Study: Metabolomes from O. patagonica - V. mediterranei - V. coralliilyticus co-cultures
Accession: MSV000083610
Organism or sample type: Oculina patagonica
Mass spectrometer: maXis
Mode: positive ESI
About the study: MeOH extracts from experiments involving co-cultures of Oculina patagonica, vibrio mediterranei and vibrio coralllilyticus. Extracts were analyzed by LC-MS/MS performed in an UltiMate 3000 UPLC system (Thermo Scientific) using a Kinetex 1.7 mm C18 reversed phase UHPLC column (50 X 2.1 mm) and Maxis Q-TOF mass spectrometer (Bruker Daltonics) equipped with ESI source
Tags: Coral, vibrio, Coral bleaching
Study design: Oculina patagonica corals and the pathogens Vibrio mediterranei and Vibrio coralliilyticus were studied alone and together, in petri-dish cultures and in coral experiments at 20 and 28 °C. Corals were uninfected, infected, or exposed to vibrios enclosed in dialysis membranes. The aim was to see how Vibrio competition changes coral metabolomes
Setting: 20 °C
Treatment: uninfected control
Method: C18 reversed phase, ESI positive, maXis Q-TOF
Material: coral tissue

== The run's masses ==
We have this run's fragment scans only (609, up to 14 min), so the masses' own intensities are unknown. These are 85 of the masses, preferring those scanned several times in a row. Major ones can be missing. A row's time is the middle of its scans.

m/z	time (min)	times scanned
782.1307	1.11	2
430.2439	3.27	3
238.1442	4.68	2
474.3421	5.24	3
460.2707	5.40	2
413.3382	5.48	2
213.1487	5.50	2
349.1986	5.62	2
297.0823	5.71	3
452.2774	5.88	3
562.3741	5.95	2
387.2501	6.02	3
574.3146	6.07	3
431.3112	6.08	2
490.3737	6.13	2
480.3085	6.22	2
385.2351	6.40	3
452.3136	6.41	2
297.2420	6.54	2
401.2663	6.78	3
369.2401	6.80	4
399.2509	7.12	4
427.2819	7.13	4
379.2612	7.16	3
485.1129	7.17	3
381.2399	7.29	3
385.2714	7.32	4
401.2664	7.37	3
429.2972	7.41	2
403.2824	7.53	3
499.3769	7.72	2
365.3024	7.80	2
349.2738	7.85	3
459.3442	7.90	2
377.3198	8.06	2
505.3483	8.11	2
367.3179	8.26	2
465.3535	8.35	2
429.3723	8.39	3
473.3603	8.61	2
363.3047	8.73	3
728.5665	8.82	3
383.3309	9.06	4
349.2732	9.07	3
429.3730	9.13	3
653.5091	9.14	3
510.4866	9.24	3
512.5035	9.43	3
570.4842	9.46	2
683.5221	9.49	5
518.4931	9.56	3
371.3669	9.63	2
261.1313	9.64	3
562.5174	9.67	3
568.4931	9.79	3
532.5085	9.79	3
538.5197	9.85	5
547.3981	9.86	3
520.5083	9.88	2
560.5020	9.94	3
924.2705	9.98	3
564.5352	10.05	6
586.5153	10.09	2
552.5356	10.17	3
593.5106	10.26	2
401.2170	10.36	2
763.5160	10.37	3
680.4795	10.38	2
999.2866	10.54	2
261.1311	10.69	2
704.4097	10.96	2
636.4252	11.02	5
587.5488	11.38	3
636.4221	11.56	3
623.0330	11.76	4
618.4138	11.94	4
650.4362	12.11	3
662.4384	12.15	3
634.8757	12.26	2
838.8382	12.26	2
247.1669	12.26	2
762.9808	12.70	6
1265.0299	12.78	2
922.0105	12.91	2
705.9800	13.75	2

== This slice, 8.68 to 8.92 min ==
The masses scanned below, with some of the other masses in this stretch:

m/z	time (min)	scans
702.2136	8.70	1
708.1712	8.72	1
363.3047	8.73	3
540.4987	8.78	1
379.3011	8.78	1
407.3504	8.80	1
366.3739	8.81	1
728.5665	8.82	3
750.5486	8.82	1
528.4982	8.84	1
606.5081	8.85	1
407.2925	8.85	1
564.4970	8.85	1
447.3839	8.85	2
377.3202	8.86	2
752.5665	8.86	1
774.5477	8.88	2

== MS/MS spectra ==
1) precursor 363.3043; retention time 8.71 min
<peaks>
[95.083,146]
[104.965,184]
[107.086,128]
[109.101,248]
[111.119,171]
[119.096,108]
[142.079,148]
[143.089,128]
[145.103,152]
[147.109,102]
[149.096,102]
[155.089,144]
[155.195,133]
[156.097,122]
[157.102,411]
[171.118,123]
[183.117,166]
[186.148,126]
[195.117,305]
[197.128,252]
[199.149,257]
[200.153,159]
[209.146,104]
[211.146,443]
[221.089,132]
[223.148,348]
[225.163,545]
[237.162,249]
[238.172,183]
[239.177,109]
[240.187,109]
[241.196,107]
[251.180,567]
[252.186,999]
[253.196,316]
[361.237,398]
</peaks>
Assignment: Tentative formulas, best first: C27H39+ 0.70. If C27H39+: assigned ions: 253.196 C19H25+, 251.180 C19H23+, 241.196 C18H25+, 225.163 C17H21+, 223.148 C17H19+, 199.149 C15H19+, 195.117 C15H15+, 183.117 C14H15+, 171.118 C13H15+, 157.102 C12H13+, 109.101 C8H13+, 107.086 C8H11+.

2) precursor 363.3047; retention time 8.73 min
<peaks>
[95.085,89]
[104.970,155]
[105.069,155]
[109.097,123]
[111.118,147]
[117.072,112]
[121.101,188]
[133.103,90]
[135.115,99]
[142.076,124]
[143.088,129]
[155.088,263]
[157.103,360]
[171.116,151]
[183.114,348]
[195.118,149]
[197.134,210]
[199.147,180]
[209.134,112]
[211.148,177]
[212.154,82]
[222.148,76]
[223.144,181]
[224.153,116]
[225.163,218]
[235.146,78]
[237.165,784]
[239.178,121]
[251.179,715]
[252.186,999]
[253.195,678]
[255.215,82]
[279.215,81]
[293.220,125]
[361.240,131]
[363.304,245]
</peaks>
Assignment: Tentative formulas, best first: C27H39+ 0.75. If C27H39+: peaks explained: 253.195 C19H25+, 251.179 C19H23+, 239.178 C18H23+, 237.165 C18H21+, 225.163 C17H21+, 211.148 C16H19+, 209.134 C16H17+, 199.147 C15H19+, 197.134 C15H17+, 195.118 C15H15+, 171.116 C13H15+, 133.103 C10H13+, 121.101 C9H13+, 111.118 C8H15+, 105.069 C8H9+, 95.085 C7H11+.

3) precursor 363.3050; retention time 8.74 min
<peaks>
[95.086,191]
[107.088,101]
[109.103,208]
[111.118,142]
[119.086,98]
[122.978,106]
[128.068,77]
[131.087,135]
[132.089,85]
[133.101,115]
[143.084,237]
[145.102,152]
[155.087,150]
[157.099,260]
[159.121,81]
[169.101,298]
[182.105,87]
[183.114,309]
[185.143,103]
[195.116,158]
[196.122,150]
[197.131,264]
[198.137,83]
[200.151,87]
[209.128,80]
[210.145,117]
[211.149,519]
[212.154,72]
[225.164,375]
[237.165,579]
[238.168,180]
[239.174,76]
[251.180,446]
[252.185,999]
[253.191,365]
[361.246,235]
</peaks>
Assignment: By mass alone: 169.101 C13H13+, 155.087 C12H11+, 145.102 C11H13+, 133.101 C10H13+, 131.087 C10H11+, 119.086 C9H11+, 111.118 C8H15+, 109.103 C8H13+, 95.086 C7H11+.

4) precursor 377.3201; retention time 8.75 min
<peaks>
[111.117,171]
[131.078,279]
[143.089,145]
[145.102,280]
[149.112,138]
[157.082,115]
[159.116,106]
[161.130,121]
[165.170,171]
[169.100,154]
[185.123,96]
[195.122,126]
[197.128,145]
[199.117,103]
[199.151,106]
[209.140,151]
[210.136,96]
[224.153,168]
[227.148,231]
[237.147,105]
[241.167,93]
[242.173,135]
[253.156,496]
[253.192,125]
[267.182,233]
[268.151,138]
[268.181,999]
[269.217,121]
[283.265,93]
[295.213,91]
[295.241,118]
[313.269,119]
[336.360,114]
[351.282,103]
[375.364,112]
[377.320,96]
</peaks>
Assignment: By mass alone: 145.102 C11H13+, 111.117 C8H15+.

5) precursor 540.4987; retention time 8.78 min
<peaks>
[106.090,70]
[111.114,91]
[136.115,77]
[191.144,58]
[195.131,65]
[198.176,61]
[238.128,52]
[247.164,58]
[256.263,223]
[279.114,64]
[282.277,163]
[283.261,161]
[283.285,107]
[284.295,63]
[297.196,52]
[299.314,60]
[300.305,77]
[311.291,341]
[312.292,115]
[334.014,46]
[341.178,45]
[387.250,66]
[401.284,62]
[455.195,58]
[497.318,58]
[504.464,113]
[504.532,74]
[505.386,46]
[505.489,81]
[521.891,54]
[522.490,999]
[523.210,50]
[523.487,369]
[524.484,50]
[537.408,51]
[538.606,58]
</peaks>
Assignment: The ion is C33H66NO4+. (p = 0.98).
Fragment ions:
- 191.144 C13H19O+
- 256.263 C16H34NO+
- 283.261 C18H35O2+
- 284.295 C18H38NO+
- 312.292 C19H38NO2+
- 522.490 C33H64NO3+ loss of H2O

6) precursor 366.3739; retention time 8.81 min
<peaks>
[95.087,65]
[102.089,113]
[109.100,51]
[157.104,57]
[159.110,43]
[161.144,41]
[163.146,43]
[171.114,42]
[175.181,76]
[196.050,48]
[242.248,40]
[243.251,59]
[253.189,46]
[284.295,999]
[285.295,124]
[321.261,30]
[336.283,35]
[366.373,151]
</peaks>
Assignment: [M+H]+ of C24H47NO; a weak lead is N-cyclohexyloctadecanamide, CCCCCCCCCCCCCCCCCC(=O)NC1CCCCC1 or something close to it. A better scan would help confirm this. (p = 0.59).
Fragment ions:
- 109.100 C8H13+
- 284.295 C18H38NO+ loss of C6H10
- 366.373 C24H48NO+ precursor

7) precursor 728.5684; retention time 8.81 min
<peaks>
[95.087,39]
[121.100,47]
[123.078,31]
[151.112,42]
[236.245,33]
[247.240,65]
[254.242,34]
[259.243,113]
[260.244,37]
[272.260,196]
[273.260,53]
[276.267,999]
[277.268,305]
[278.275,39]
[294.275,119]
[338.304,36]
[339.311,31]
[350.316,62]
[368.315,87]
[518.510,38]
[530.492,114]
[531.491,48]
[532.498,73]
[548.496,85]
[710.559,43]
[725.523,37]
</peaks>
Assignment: Lipid HexCer 35:2;O3 (C41H77NO9, [M+H]+); chains and positions are not fixed. (p = 0.92).
Fragment ions:
- 121.100 C9H13+
- 151.112 C10H15O+
- 259.243 C19H31+
- 272.260 C16H34NO2+
- 276.267 C19H34N+
- 368.315 C22H42NO3+
- 530.492 C35H64NO2+
- 531.491 C39H63+
- 532.498 C31H66NO5+
- 710.559 C41H76NO8+ loss of H2O

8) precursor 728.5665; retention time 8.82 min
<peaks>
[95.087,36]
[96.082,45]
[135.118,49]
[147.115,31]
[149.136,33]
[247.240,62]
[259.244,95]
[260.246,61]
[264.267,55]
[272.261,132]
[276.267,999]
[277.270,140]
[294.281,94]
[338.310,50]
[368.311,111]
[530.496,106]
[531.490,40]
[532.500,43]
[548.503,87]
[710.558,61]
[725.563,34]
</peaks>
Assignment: Lipid HexCer 35:2;O3 (C41H77NO9, [M+H]+); chains and positions are not fixed. (p = 0.93).
Fragment ions:
- 135.118 C10H15+
- 259.244 C19H31+
- 264.267 C18H34N+
- 272.261 C16H34NO2+
- 276.267 C19H34N+
- 294.281 C19H36NO+
- 530.496 C35H64NO2+
- 531.490 C39H63+
- 548.503 C35H66NO3+
- 710.558 C41H76NO8+ loss of H2O

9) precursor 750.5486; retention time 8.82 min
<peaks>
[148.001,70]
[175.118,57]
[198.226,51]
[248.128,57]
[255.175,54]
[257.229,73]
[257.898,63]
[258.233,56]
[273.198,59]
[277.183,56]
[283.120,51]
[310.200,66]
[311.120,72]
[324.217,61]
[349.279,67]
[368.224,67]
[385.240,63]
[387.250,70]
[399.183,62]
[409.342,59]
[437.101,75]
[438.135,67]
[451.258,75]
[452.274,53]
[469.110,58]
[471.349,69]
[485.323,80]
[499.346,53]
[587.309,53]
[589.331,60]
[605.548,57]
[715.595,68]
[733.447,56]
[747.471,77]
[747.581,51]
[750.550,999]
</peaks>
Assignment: Elutes with scan 7, and together they fit one molecule, C41H77NO9, as [M+H]+ there and [M+Na]+ here. So this ion is probably C41H77NNaO9+.
Fragment ions:
- 148.001 C5H3NNaO3+
- 248.128 C14H18NO3+
- 255.175 C18H23O+
- 368.224 C23H30NO3+
- 385.240 C24H33O4+
- 387.250 C22H36NaO4+
- 409.342 C27H46NaO+
- 750.550 C41H77NNaO9+ precursor

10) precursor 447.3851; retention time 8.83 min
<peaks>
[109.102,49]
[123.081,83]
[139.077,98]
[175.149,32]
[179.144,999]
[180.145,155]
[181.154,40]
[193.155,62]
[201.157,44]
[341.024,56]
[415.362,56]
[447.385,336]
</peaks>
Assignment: Best ion formula, uncertain: C29H51O3+. (p = 0.66).
Fragment ions:
- 109.102 C8H13+
- 123.081 C8H11O+
- 179.144 C12H19O+
- 447.385 C29H51O3+ precursor

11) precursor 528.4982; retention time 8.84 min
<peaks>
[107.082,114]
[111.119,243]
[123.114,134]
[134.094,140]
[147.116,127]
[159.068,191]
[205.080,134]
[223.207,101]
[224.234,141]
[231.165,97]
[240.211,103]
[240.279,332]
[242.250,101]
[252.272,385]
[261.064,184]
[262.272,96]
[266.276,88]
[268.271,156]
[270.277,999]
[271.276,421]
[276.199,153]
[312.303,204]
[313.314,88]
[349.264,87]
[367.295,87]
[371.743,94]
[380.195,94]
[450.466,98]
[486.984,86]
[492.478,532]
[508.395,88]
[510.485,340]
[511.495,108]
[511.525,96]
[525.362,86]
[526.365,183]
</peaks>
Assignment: The ion is C32H66NO4+.

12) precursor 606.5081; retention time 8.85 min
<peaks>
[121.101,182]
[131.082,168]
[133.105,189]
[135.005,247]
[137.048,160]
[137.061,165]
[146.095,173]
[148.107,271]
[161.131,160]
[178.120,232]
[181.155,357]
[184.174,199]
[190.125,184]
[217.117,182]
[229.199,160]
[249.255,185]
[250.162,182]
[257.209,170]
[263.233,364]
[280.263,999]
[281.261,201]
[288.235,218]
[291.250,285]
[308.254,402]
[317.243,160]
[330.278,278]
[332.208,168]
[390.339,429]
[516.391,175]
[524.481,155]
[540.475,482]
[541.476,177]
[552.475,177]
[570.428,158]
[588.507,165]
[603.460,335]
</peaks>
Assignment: Best ion formula, uncertain: C37H68NO5+. A better scan would help confirm this. Some main peaks are unassigned, so the spectrum may be mixed.

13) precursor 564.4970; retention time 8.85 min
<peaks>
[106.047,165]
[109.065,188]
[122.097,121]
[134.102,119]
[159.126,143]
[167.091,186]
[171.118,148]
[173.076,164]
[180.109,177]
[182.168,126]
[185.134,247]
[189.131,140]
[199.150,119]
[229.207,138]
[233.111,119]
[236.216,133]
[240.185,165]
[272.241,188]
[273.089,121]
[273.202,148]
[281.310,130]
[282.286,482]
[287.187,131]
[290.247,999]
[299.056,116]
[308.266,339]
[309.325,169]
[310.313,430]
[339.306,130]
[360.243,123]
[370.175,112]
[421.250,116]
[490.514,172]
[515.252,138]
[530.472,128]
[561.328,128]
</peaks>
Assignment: Best ion formula, uncertain: C35H66NO4+.

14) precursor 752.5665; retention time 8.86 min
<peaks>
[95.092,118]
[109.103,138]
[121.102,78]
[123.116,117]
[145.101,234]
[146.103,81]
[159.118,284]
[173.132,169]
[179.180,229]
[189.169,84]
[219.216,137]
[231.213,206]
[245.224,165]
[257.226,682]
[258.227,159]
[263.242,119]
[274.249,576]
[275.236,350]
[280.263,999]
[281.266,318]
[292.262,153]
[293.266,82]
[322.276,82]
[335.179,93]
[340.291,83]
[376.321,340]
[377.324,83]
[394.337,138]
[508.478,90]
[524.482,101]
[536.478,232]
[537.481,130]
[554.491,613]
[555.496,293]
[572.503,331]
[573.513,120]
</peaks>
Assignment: Tentatively the lipid HexCer 37:4;O3 (C43H77NO9, [M+H]+). (p = 0.51).
Fragment ions:
- 121.102 C9H13+
- 123.116 C9H15+
- 145.101 C11H13+
- 159.118 C12H15+
- 173.132 C13H17+
- 179.180 C13H23+
- 257.226 C19H29+
- 275.236 C19H31O+
- 280.263 C18H34NO+
- 292.262 C19H34NO+
- 322.276 C20H36NO2+
- 335.179 C26H23+
- 376.321 C24H42NO2+
- 524.482 C36H62NO+
- 572.503 C37H66NO3+

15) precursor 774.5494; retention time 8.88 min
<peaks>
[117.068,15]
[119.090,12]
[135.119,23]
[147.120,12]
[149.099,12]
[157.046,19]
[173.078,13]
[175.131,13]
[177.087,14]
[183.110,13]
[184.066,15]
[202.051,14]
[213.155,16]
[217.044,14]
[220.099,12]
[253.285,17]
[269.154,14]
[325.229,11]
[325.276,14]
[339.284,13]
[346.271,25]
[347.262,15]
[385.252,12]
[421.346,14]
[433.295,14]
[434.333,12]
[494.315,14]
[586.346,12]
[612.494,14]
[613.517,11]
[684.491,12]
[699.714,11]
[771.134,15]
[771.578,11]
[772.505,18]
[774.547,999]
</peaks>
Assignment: Appears at about the same time as scan 14, and together they fit one molecule, C43H77NO9, as [M+H]+ there and [M+Na]+ here. The ion is then C43H77NNaO9+.

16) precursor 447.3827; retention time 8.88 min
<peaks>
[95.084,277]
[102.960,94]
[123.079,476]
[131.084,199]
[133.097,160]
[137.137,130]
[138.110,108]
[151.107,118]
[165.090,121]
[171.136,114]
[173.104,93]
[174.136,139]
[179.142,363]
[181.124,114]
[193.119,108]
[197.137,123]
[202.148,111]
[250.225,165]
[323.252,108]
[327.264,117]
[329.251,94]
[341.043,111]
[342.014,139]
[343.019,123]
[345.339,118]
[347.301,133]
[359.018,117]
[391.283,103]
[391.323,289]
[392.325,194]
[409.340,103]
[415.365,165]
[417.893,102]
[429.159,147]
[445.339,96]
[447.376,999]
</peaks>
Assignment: Precursor loses C4H8 to 391.323. By mass alone: 151.107 C5H15N2O3+.

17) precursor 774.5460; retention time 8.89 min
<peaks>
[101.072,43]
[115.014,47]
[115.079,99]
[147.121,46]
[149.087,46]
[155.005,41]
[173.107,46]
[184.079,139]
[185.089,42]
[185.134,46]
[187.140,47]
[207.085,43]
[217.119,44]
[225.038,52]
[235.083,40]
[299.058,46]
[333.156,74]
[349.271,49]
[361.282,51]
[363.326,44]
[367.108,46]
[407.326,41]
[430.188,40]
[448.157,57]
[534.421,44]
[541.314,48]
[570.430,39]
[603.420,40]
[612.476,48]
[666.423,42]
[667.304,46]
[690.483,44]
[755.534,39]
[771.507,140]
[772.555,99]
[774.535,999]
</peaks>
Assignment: Elutes with scan 14, and together they fit one molecule, C43H77NO9, as [M+H]+ there and [M+Na]+ here. So this ion is probably C43H77NNaO9+.

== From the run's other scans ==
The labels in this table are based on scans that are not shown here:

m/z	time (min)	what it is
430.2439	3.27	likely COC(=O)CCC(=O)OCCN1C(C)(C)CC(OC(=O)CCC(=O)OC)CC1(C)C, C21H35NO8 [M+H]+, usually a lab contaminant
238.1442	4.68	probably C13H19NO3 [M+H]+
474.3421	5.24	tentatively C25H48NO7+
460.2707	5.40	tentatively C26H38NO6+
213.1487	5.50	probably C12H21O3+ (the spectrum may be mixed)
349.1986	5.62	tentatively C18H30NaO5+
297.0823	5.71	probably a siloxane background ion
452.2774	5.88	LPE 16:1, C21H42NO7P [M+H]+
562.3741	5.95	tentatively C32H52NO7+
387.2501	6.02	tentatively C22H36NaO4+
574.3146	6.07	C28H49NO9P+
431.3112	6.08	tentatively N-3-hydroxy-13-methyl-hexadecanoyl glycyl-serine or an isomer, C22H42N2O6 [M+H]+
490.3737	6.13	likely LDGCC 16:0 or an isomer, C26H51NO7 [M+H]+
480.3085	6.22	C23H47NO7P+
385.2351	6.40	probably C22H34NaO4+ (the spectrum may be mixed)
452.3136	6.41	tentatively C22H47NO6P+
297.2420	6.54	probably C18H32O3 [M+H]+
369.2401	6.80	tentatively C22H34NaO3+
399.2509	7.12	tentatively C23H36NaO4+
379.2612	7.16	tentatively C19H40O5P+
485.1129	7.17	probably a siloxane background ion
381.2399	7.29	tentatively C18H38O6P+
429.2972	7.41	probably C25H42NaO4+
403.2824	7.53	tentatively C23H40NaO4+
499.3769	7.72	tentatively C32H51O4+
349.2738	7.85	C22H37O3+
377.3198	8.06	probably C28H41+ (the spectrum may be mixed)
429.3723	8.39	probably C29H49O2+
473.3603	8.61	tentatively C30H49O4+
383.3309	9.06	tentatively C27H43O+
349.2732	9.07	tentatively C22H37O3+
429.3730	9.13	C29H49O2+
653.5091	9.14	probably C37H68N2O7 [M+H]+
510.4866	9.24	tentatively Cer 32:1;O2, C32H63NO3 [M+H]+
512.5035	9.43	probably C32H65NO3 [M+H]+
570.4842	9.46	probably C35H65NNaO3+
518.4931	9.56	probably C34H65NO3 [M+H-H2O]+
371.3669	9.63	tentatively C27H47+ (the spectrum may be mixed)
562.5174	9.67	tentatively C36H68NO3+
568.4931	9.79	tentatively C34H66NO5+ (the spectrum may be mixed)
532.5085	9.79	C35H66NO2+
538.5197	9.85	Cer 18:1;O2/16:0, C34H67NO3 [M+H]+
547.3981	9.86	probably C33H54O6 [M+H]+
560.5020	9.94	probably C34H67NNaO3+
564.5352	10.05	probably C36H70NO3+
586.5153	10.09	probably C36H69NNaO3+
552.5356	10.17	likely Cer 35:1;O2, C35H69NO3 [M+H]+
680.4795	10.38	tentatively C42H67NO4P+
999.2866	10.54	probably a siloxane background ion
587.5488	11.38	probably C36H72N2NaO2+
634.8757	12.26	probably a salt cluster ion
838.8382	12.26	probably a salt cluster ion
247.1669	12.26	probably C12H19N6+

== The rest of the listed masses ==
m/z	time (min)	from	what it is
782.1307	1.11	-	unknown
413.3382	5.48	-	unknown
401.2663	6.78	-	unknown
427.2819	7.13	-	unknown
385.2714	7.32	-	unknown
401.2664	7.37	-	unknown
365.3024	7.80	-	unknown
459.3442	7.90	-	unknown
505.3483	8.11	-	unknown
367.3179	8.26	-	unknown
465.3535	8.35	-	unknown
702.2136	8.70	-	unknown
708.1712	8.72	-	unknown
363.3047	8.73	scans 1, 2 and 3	unknown
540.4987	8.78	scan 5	C33H66NO4+
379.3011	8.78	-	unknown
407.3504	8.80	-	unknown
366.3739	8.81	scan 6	tentatively N-cyclohexyloctadecanamide or an isomer, C24H47NO [M+H]+, usually a lab contaminant
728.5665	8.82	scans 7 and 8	HexCer 35:2;O3, C41H77NO9 [M+H]+
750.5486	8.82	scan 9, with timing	probably [M+Na]+ of the molecule that gives 728.5665 (HexCer 35:2;O3)
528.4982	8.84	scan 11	probably C32H66NO4+
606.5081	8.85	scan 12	tentatively C37H68NO5+ (the spectrum may be mixed)
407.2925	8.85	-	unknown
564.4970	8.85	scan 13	tentatively C35H66NO4+
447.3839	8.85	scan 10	tentatively C29H51O3+
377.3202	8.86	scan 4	unknown
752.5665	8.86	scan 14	tentatively HexCer 37:4;O3, C43H77NO9 [M+H]+
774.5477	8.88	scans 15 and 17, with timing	probably [M+Na]+ of the molecule that gives 752.5665 (tentatively HexCer 37:4;O3)
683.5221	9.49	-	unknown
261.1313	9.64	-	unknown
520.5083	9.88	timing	probably [M+H-H2O]+ of the molecule that gives 538.5197 (Cer 18:1;O2/16:0)
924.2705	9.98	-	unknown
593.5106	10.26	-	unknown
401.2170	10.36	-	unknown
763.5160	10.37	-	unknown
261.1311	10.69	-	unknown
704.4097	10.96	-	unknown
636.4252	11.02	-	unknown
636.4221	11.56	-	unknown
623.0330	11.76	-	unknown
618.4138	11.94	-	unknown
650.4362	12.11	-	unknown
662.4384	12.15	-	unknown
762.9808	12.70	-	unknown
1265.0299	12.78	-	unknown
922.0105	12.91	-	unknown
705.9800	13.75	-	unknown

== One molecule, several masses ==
- At 8.82 min, 2 masses probably come from one molecule, HexCer 35:2;O3 (C41H77NO9): 728.5665 [M+H]+ and 750.5486 [M+Na]+.
- At 8.86 min, 2 masses probably come from one molecule, tentatively HexCer 37:4;O3 (C43H77NO9): 752.5665 [M+H]+ and 774.5477 [M+Na]+.
- At 9.85 min, 2 masses probably come from one molecule, Cer 18:1;O2/16:0 (C34H67NO3): 538.5197 [M+H]+ and 520.5083 [M+H-H2O]+.